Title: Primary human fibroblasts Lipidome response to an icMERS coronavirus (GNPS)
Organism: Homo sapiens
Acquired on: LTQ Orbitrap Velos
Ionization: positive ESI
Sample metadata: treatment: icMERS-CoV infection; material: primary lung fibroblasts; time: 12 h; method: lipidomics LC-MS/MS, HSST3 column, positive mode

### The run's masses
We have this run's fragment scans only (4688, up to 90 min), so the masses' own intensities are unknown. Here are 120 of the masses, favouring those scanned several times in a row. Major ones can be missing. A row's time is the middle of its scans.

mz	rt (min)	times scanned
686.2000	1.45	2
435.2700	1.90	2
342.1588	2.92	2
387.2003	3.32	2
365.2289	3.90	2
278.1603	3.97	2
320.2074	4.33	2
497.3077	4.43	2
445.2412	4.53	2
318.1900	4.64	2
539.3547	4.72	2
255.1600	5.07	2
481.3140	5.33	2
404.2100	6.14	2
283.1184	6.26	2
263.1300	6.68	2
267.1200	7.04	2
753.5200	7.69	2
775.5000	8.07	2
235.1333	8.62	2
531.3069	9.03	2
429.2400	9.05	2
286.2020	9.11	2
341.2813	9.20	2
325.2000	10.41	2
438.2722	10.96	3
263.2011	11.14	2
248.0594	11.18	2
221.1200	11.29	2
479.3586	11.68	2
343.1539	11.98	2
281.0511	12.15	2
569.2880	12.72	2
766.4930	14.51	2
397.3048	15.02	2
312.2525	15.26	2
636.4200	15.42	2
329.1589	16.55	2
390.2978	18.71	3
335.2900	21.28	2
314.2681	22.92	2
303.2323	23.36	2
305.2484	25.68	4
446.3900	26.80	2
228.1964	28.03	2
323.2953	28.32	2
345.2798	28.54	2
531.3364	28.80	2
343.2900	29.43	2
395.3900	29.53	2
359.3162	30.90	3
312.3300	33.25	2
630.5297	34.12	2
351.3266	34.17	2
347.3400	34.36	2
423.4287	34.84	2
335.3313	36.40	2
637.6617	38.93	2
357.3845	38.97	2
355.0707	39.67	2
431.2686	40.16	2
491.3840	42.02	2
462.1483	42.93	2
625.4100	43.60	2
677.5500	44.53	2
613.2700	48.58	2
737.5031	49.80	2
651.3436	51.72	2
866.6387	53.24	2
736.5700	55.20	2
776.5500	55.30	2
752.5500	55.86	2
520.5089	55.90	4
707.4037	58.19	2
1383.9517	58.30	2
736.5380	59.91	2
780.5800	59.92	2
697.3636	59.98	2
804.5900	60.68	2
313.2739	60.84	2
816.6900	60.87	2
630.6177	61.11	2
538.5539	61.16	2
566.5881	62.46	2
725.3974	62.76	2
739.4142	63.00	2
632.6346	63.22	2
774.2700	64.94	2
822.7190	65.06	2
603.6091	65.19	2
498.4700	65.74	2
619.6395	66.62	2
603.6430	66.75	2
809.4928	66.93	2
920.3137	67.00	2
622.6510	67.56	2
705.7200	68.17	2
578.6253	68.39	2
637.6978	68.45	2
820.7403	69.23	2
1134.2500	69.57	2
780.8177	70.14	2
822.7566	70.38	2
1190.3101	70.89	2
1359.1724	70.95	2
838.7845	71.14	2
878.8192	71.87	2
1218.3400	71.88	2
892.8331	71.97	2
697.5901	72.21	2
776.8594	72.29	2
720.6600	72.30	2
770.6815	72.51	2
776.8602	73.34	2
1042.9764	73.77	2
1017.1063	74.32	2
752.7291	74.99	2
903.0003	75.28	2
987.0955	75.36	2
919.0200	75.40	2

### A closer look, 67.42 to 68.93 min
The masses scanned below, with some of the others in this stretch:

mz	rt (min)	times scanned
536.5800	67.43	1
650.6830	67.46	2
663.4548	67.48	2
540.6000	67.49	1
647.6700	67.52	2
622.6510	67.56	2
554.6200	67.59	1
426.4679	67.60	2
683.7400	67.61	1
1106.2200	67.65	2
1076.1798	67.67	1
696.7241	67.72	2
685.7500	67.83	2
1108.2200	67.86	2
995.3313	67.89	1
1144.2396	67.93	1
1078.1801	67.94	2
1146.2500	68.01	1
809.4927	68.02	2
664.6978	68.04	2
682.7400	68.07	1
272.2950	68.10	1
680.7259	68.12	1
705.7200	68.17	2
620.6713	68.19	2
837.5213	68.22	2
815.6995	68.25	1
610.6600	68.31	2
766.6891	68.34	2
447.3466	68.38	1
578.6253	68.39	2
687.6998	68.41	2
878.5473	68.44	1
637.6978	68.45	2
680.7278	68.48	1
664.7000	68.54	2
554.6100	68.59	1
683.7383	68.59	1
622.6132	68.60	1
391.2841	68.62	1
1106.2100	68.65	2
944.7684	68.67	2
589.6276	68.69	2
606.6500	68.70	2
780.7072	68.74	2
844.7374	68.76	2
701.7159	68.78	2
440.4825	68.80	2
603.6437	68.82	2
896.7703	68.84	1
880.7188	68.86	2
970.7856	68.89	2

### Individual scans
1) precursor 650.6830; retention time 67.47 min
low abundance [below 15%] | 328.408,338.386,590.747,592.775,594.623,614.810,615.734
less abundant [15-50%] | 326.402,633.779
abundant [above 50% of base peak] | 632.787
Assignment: Best ion formula, uncertain: C43H88NO2+. This scan alone may not settle the call.

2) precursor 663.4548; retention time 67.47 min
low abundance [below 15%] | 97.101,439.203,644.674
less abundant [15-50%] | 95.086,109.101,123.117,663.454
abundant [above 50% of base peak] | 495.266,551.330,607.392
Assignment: [M+H]+ of C42H63O4P; a weak lead is Tris(2,4-di-tert-butylphenyl)phosphate, CC(C)(C)c1ccc(OP(=O)(Oc2ccc(C(C)(C)C)cc2C(C)(C)C)Oc2ccc(C(C)(C)C)cc2C(C)(C)C)c(C(C)(C)C)c1 or something close to it. Confidence 0.69.
Ranked candidates for C42H63O4P [M+H]+:
Tris(2,4-di-tert-butylphenyl)phosphate, CC(C)(C)c1ccc(OP(=O)(Oc2ccc(C(C)(C)C)cc2C(C)(C)C)Oc2ccc(C(C)(C)C)cc2C(C)(C)C)c(C(C)(C)C)c1 (0.37)
tris(3,5-ditert-butylphenyl) phosphate, CC(C)(C)c1cc(OP(=O)(Oc2cc(C(C)(C)C)cc(C(C)(C)C)c2)Oc2cc(C(C)(C)C)cc(C(C)(C)C)c2)cc(C(C)(C)C)c1 (0.04)
other (0.59)
Peak assignments:
95.086: C7H11+
97.101: C7H13+
109.101: C8H13+
123.117: C9H15+
439.203: C26H32O4P+
495.266: C30H40O4P+ (C12H24 lost)
551.330: C34H48O4P+ (C8H16 lost)
607.392: C38H56O4P+ (C4H8 lost)
663.454: C42H64O4P+ (precursor)

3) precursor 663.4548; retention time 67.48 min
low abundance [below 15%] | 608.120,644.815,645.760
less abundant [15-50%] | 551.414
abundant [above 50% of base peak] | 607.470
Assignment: Ion formula C42H64O4P+; adduct and structure open. This scan alone may not settle the call.

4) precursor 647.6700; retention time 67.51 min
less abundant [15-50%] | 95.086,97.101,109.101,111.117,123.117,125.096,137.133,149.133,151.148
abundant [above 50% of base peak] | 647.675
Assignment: Likely formula C44H86O2 ([M+H]+, ion C44H87O2+). Confidence 0.81.
Peak assignments:
95.086: C7H11+
97.101: C7H13+
109.101: C8H13+
111.117: C8H15+
123.117: C9H15+
125.096: C8H13O+
137.133: C10H17+
149.133: C11H17+
151.148: C11H19+
647.675: C44H87O2+ (precursor)

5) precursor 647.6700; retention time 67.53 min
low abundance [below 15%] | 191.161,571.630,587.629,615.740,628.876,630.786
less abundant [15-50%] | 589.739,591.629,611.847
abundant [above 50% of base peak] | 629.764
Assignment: Best ion formula, uncertain: C44H87O2+. This scan alone may not settle the call.

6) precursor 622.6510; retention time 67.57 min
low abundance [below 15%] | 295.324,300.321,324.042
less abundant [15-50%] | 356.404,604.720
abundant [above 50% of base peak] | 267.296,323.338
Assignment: Best ion formula, uncertain: C41H84NO2+. This scan alone may not settle the call. Some main peaks are unassigned, so the spectrum may be mixed.

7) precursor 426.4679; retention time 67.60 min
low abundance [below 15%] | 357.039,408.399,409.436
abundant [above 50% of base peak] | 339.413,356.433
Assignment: Ion formula C28H60NO+; adduct and structure open. This scan alone may not settle the call. Some main peaks are unassigned, so the spectrum may be mixed.

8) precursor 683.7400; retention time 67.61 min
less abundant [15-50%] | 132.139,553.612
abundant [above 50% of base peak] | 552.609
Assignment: Likely inorganic or metal-containing ion. Confidence 0.80.

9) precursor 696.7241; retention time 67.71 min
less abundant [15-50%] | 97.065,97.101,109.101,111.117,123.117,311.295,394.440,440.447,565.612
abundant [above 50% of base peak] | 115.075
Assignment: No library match. Tentative formulas, best first: C45H94NO3+, score 0.70. The first would be C45H93NO3 as [M+H]+. If C45H94NO3+: peaks explained: 440.447 C28H58NO2+, 394.440 C27H56N+, 311.295 C20H39O2+, 123.117 C9H15+, 115.075 C6H11O2+, 111.117 C8H15+, 109.101 C8H13+, 97.101 C7H13+, 97.065 C6H9O+.

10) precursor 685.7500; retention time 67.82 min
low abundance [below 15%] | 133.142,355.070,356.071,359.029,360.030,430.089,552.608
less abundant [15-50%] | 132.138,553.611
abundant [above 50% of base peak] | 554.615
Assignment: Likely inorganic or metal-containing ion. This scan alone may not settle the call. Confidence 0.75.

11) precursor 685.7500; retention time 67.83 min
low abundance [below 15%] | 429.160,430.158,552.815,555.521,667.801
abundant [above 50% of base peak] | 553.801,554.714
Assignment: Likely inorganic or metal-containing ion. This scan alone may not settle the call. Confidence 0.76.

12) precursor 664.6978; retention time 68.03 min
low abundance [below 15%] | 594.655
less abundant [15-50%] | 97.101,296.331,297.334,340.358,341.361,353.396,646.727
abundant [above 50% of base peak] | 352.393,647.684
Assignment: Best ion formula, uncertain: C44H90NO2+. This scan alone may not settle the call. Confidence 0.73.
Peak assignments:
97.101: C7H13+
296.331: C20H42N+
340.358: C22H46NO+
352.393: C24H50N+
594.655: C40H84NO+ (C4H6O lost)

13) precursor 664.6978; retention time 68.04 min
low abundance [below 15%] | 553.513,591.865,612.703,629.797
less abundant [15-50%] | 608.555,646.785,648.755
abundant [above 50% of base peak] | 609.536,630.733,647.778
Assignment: Best ion formula, uncertain: C44H90NO2+. This scan alone may not settle the call. Some main peaks are unassigned, so the spectrum may be mixed.

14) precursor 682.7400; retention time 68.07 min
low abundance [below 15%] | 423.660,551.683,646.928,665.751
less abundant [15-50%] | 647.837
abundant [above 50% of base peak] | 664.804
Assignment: Likely inorganic or metal-containing ion. This scan alone may not settle the call. Confidence 0.78.

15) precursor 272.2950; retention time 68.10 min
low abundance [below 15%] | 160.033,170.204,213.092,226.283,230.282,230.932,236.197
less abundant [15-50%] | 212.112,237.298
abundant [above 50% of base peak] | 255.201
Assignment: Best ion formula, uncertain: C17H38NO+. This scan alone may not settle the call. Some main peaks are unassigned, so the spectrum may be mixed.

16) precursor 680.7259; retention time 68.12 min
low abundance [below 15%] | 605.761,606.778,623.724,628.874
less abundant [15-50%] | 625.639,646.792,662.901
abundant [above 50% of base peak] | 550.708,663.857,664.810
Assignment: Likely inorganic or metal-containing ion. This scan alone may not settle the call. Confidence 0.68.

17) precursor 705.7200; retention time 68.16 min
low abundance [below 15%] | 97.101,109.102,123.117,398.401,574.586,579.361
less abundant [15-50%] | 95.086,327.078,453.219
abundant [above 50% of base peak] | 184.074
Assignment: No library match. No formula scored well. Fragments with one fitting formula: 109.102 C8H13+, 97.101 C7H13+, 95.086 C7H11+.

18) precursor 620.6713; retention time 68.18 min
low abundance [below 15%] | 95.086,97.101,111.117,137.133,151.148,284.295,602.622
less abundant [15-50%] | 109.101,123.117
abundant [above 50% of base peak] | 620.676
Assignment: Likely formula C42H85NO ([M+H]+, ion C42H86NO+). Confidence 0.77.
Ranked candidates for C42H85NO [M+H]+:
N-icosyldocosanamide, CCCCCCCCCCCCCCCCCCCCCC(=O)NCCCCCCCCCCCCCCCCCCCC (0.11)
N-tetracosyloctadecanamide, CCCCCCCCCCCCCCCCCCCCCCCCNC(=O)CCCCCCCCCCCCCCCCC (0.11)
other (0.78)
Peak assignments:
95.086: C7H11+
97.101: C7H13+
109.101: C8H13+
111.117: C8H15+
123.117: C9H15+
137.133: C10H17+
151.148: C11H19+
284.295: C18H38NO+
620.676: C42H86NO+ (precursor)

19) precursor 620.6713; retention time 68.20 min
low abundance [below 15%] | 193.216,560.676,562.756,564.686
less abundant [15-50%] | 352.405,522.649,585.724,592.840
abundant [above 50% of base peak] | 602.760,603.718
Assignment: Best ion formula, uncertain: C42H86NO+. This scan alone may not settle the call.

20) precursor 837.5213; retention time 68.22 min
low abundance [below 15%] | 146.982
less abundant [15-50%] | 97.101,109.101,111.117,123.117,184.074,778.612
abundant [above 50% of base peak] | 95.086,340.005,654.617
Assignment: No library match. No formula scored well. Fragments with one fitting formula: 111.117 C8H15+, 109.101 C8H13+, 97.101 C7H13+, 95.086 C7H11+.

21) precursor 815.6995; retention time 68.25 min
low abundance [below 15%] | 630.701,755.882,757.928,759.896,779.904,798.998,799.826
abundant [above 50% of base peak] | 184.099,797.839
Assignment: Likely formula C47H95N2O6P ([M+H]+, ion C47H96N2O6P+). This scan alone may not settle the call. Confidence 0.93.
Peak assignments:
184.099: C9H14NO3+

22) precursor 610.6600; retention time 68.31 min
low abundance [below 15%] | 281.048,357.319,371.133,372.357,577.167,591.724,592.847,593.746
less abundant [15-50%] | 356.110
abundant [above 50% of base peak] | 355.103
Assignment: Likely siloxane background ion. This scan alone may not settle the call. Confidence 0.93.

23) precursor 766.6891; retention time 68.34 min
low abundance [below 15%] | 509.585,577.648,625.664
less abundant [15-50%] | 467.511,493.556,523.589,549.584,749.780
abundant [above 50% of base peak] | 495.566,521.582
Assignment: Ion formula C47H92NO6+; adduct and structure open. This scan alone may not settle the call.

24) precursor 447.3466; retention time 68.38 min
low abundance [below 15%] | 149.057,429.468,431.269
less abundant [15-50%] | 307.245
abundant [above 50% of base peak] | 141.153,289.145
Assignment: Best ion formula, uncertain: C28H47O4+. This scan alone may not settle the call. Some main peaks are unassigned, so the spectrum may be mixed.

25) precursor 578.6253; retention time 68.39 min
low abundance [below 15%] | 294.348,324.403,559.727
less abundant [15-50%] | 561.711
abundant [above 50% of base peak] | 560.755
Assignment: Ion formula C39H80NO+; adduct and structure open. This scan alone may not settle the call.

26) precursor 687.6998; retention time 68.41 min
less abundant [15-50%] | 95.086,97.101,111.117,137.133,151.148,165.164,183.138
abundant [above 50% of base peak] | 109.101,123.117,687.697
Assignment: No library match. Tentative formulas, best first: C47H91O2+, score 0.51. If C47H91O2+: assigned ions: 183.138 C11H19O2+, 165.164 C12H21+, 151.148 C11H19+, 137.133 C10H17+, 123.117 C9H15+, 111.117 C8H15+, 109.101 C8H13+, 97.101 C7H13+, 95.086 C7H11+.

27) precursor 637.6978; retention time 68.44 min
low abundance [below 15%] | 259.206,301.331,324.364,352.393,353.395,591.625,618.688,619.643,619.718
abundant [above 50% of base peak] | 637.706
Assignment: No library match. No formula scored well.

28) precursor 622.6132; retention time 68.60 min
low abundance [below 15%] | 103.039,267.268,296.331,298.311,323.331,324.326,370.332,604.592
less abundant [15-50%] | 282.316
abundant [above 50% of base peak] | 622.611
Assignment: Best ion formula, uncertain: C40H80NO3+. This scan alone may not settle the call. Confidence 0.75.
Peak assignments:
103.039: C4H7O3+
267.268: C18H35O+
282.316: C19H40N+
296.331: C20H42N+
298.311: C19H40NO+
323.331: C22H43O+
324.326: C21H42NO+
370.332: C22H44NO3+
622.611: C40H80NO3+ (precursor)

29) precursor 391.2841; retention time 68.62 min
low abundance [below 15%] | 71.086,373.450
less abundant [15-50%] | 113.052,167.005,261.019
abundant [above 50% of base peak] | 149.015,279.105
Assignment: Best ion formula, uncertain: C24H39O4+. This scan alone may not settle the call. Some main peaks are unassigned, so the spectrum may be mixed.

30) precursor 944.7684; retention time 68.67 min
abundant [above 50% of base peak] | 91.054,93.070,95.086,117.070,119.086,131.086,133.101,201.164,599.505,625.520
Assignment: [M+NH4]+ of TG 58:10, C61H98O6 (rule-based lipid annotation).
Peak assignments:
91.054: C7H7+
93.070: C7H9+
95.086: C7H11+
117.070: C9H9+
119.086: C9H11+
131.086: C10H11+
133.101: C10H13+
201.164: C15H21+
599.505: C39H67O4+
625.520: C41H69O4+

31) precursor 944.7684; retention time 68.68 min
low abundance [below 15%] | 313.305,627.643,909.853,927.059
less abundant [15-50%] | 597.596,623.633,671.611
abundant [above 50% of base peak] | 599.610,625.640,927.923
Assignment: Best ion formula, uncertain: C61H102NO6+. Confidence 0.74. Class: Glycerolipids.
Peak assignments:
597.596: C42H77O+
599.610: C42H79O+
623.633: C41H83O3+
671.611: C48H79O+

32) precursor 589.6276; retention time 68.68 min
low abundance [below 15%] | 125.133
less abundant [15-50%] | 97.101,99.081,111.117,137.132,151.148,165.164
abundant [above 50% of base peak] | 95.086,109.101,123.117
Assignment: Best ion formula, uncertain: C41H81O+. Confidence 0.52.
Peak assignments:
95.086: C7H11+
97.101: C7H13+
99.081: C6H11O+
109.101: C8H13+
111.117: C8H15+
123.117: C9H15+
125.133: C9H17+
137.132: C10H17+
151.148: C11H19+
165.164: C12H21+

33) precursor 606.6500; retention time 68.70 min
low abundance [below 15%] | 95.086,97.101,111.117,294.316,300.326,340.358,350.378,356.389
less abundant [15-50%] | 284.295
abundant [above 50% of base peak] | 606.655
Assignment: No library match. Tentative formulas, best first: C41H84NO+, score 0.49. Fragments with one fitting formula: 111.117 C8H15+, 97.101 C7H13+, 95.086 C7H11+.

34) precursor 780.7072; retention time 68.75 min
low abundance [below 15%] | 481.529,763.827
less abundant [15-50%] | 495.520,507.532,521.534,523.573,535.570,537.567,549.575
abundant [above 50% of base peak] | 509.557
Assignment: Ion formula C48H94NO6+; adduct and structure open. Confidence 0.98. Class: Glycerolipids. This scan alone may not settle the call.
Peak assignments:
521.534: C35H69O2+

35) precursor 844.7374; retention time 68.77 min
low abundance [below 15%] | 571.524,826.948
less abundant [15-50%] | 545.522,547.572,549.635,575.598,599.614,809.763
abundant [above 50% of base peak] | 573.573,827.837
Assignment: Best ion formula, uncertain: C53H98NO6+.

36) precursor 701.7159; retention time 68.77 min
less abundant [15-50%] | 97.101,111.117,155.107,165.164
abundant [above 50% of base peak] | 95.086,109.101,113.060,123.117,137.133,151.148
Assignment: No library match. Tentative formulas, best first: C48H93O2+, score 0.55. If C48H93O2+: fragments: 165.164 C12H21+, 155.107 C9H15O2+, 151.148 C11H19+, 137.133 C10H17+, 123.117 C9H15+, 113.060 C6H9O2+, 111.117 C8H15+, 109.101 C8H13+, 97.101 C7H13+, 95.086 C7H11+.

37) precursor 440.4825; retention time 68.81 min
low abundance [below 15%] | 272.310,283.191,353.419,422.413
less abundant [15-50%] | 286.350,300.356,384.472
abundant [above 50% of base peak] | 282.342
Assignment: Ion formula C29H62NO+; adduct and structure open. This scan alone may not settle the call. Some main peaks are unassigned, so the spectrum may be mixed.

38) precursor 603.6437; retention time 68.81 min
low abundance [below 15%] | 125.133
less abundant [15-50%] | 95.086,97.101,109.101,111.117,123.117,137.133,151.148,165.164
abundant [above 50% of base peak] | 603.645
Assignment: Best ion formula, uncertain: C42H83O+. Confidence 0.74.
Peak assignments:
95.086: C7H11+
97.101: C7H13+
109.101: C8H13+
111.117: C8H15+
123.117: C9H15+
125.133: C9H17+
137.133: C10H17+
151.148: C11H19+
165.164: C12H21+
603.645: C42H83O+ (precursor)

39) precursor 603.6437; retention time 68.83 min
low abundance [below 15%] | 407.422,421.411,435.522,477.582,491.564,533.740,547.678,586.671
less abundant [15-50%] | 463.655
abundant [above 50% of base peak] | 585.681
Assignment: Best ion formula, uncertain: C42H83O+. This scan alone may not settle the call. Some main peaks are unassigned, so the spectrum may be mixed.

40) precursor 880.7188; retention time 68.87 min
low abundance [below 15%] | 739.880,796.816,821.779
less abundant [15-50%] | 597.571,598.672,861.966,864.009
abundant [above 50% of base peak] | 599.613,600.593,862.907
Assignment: Ion formula C52H99NO7P+; adduct and structure open. This scan alone may not settle the call.

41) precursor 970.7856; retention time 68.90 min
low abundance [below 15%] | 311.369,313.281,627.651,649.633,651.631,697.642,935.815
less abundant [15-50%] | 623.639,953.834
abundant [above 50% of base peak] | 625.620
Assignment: Best ion formula, uncertain: C63H104NO6+. This scan alone may not settle the call. Confidence 0.73.
Peak assignments:
623.639: C41H83O3+
627.651: C44H83O+
649.633: C46H81O+
651.631: C42H83O4+

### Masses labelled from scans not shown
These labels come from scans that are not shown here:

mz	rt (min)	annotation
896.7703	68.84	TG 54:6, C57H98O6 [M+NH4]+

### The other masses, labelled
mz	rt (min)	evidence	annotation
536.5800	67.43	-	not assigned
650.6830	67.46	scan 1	tentatively C43H88NO2+
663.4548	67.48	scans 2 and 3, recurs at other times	tentatively Tris(2,4-di-tert-butylphenyl)phosphate or an isomer, C42H63O4P [M+H]+, usually a lab contaminant (perhaps background, or a peak's tail)
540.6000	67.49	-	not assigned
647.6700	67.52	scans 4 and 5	probably C44H86O2 [M+H]+
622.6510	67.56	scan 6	tentatively C41H84NO2+ (the spectrum may be mixed)
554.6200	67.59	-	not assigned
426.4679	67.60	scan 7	probably C28H60NO+ (the spectrum may be mixed)
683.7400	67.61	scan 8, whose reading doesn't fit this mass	not assigned
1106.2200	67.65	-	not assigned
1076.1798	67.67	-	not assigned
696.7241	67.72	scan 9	not assigned
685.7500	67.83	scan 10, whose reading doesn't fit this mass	not assigned
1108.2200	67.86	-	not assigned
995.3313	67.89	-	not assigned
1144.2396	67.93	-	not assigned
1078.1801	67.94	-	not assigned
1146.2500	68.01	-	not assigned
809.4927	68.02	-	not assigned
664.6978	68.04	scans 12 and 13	tentatively C44H90NO2+
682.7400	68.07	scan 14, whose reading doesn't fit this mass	not assigned
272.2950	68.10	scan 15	tentatively C17H38NO+ (the spectrum may be mixed)
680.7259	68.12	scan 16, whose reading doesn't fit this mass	not assigned
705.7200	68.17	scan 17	not assigned
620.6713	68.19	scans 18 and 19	probably C42H85NO [M+H]+
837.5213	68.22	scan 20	not assigned
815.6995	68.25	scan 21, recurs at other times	probably C47H95N2O6P [M+H]+ (perhaps background, or a peak's tail)
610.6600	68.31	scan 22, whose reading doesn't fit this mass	not assigned
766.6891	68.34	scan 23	probably C47H92NO6+
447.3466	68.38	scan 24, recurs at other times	tentatively C28H47O4+ (the spectrum may be mixed) (perhaps background, or a peak's tail)
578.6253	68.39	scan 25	probably C39H80NO+
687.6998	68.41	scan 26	not assigned
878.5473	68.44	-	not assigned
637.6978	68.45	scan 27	not assigned
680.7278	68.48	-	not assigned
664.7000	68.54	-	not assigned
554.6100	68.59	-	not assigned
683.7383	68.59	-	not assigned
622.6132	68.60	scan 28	tentatively C40H80NO3+
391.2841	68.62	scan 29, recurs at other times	tentatively C24H39O4+ (the spectrum may be mixed) (perhaps background, or a peak's tail)
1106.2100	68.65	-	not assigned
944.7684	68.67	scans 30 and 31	TG 58:10, C61H98O6 [M+NH4]+
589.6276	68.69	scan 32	tentatively C41H81O+
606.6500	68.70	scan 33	not assigned
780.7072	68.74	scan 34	probably C48H94NO6+
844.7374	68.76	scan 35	tentatively C53H98NO6+
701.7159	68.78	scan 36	not assigned
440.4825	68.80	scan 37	probably C29H62NO+ (the spectrum may be mixed)
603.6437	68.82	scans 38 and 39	tentatively C42H83O+
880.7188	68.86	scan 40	probably C52H99NO7P+
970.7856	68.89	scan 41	tentatively C63H104NO6+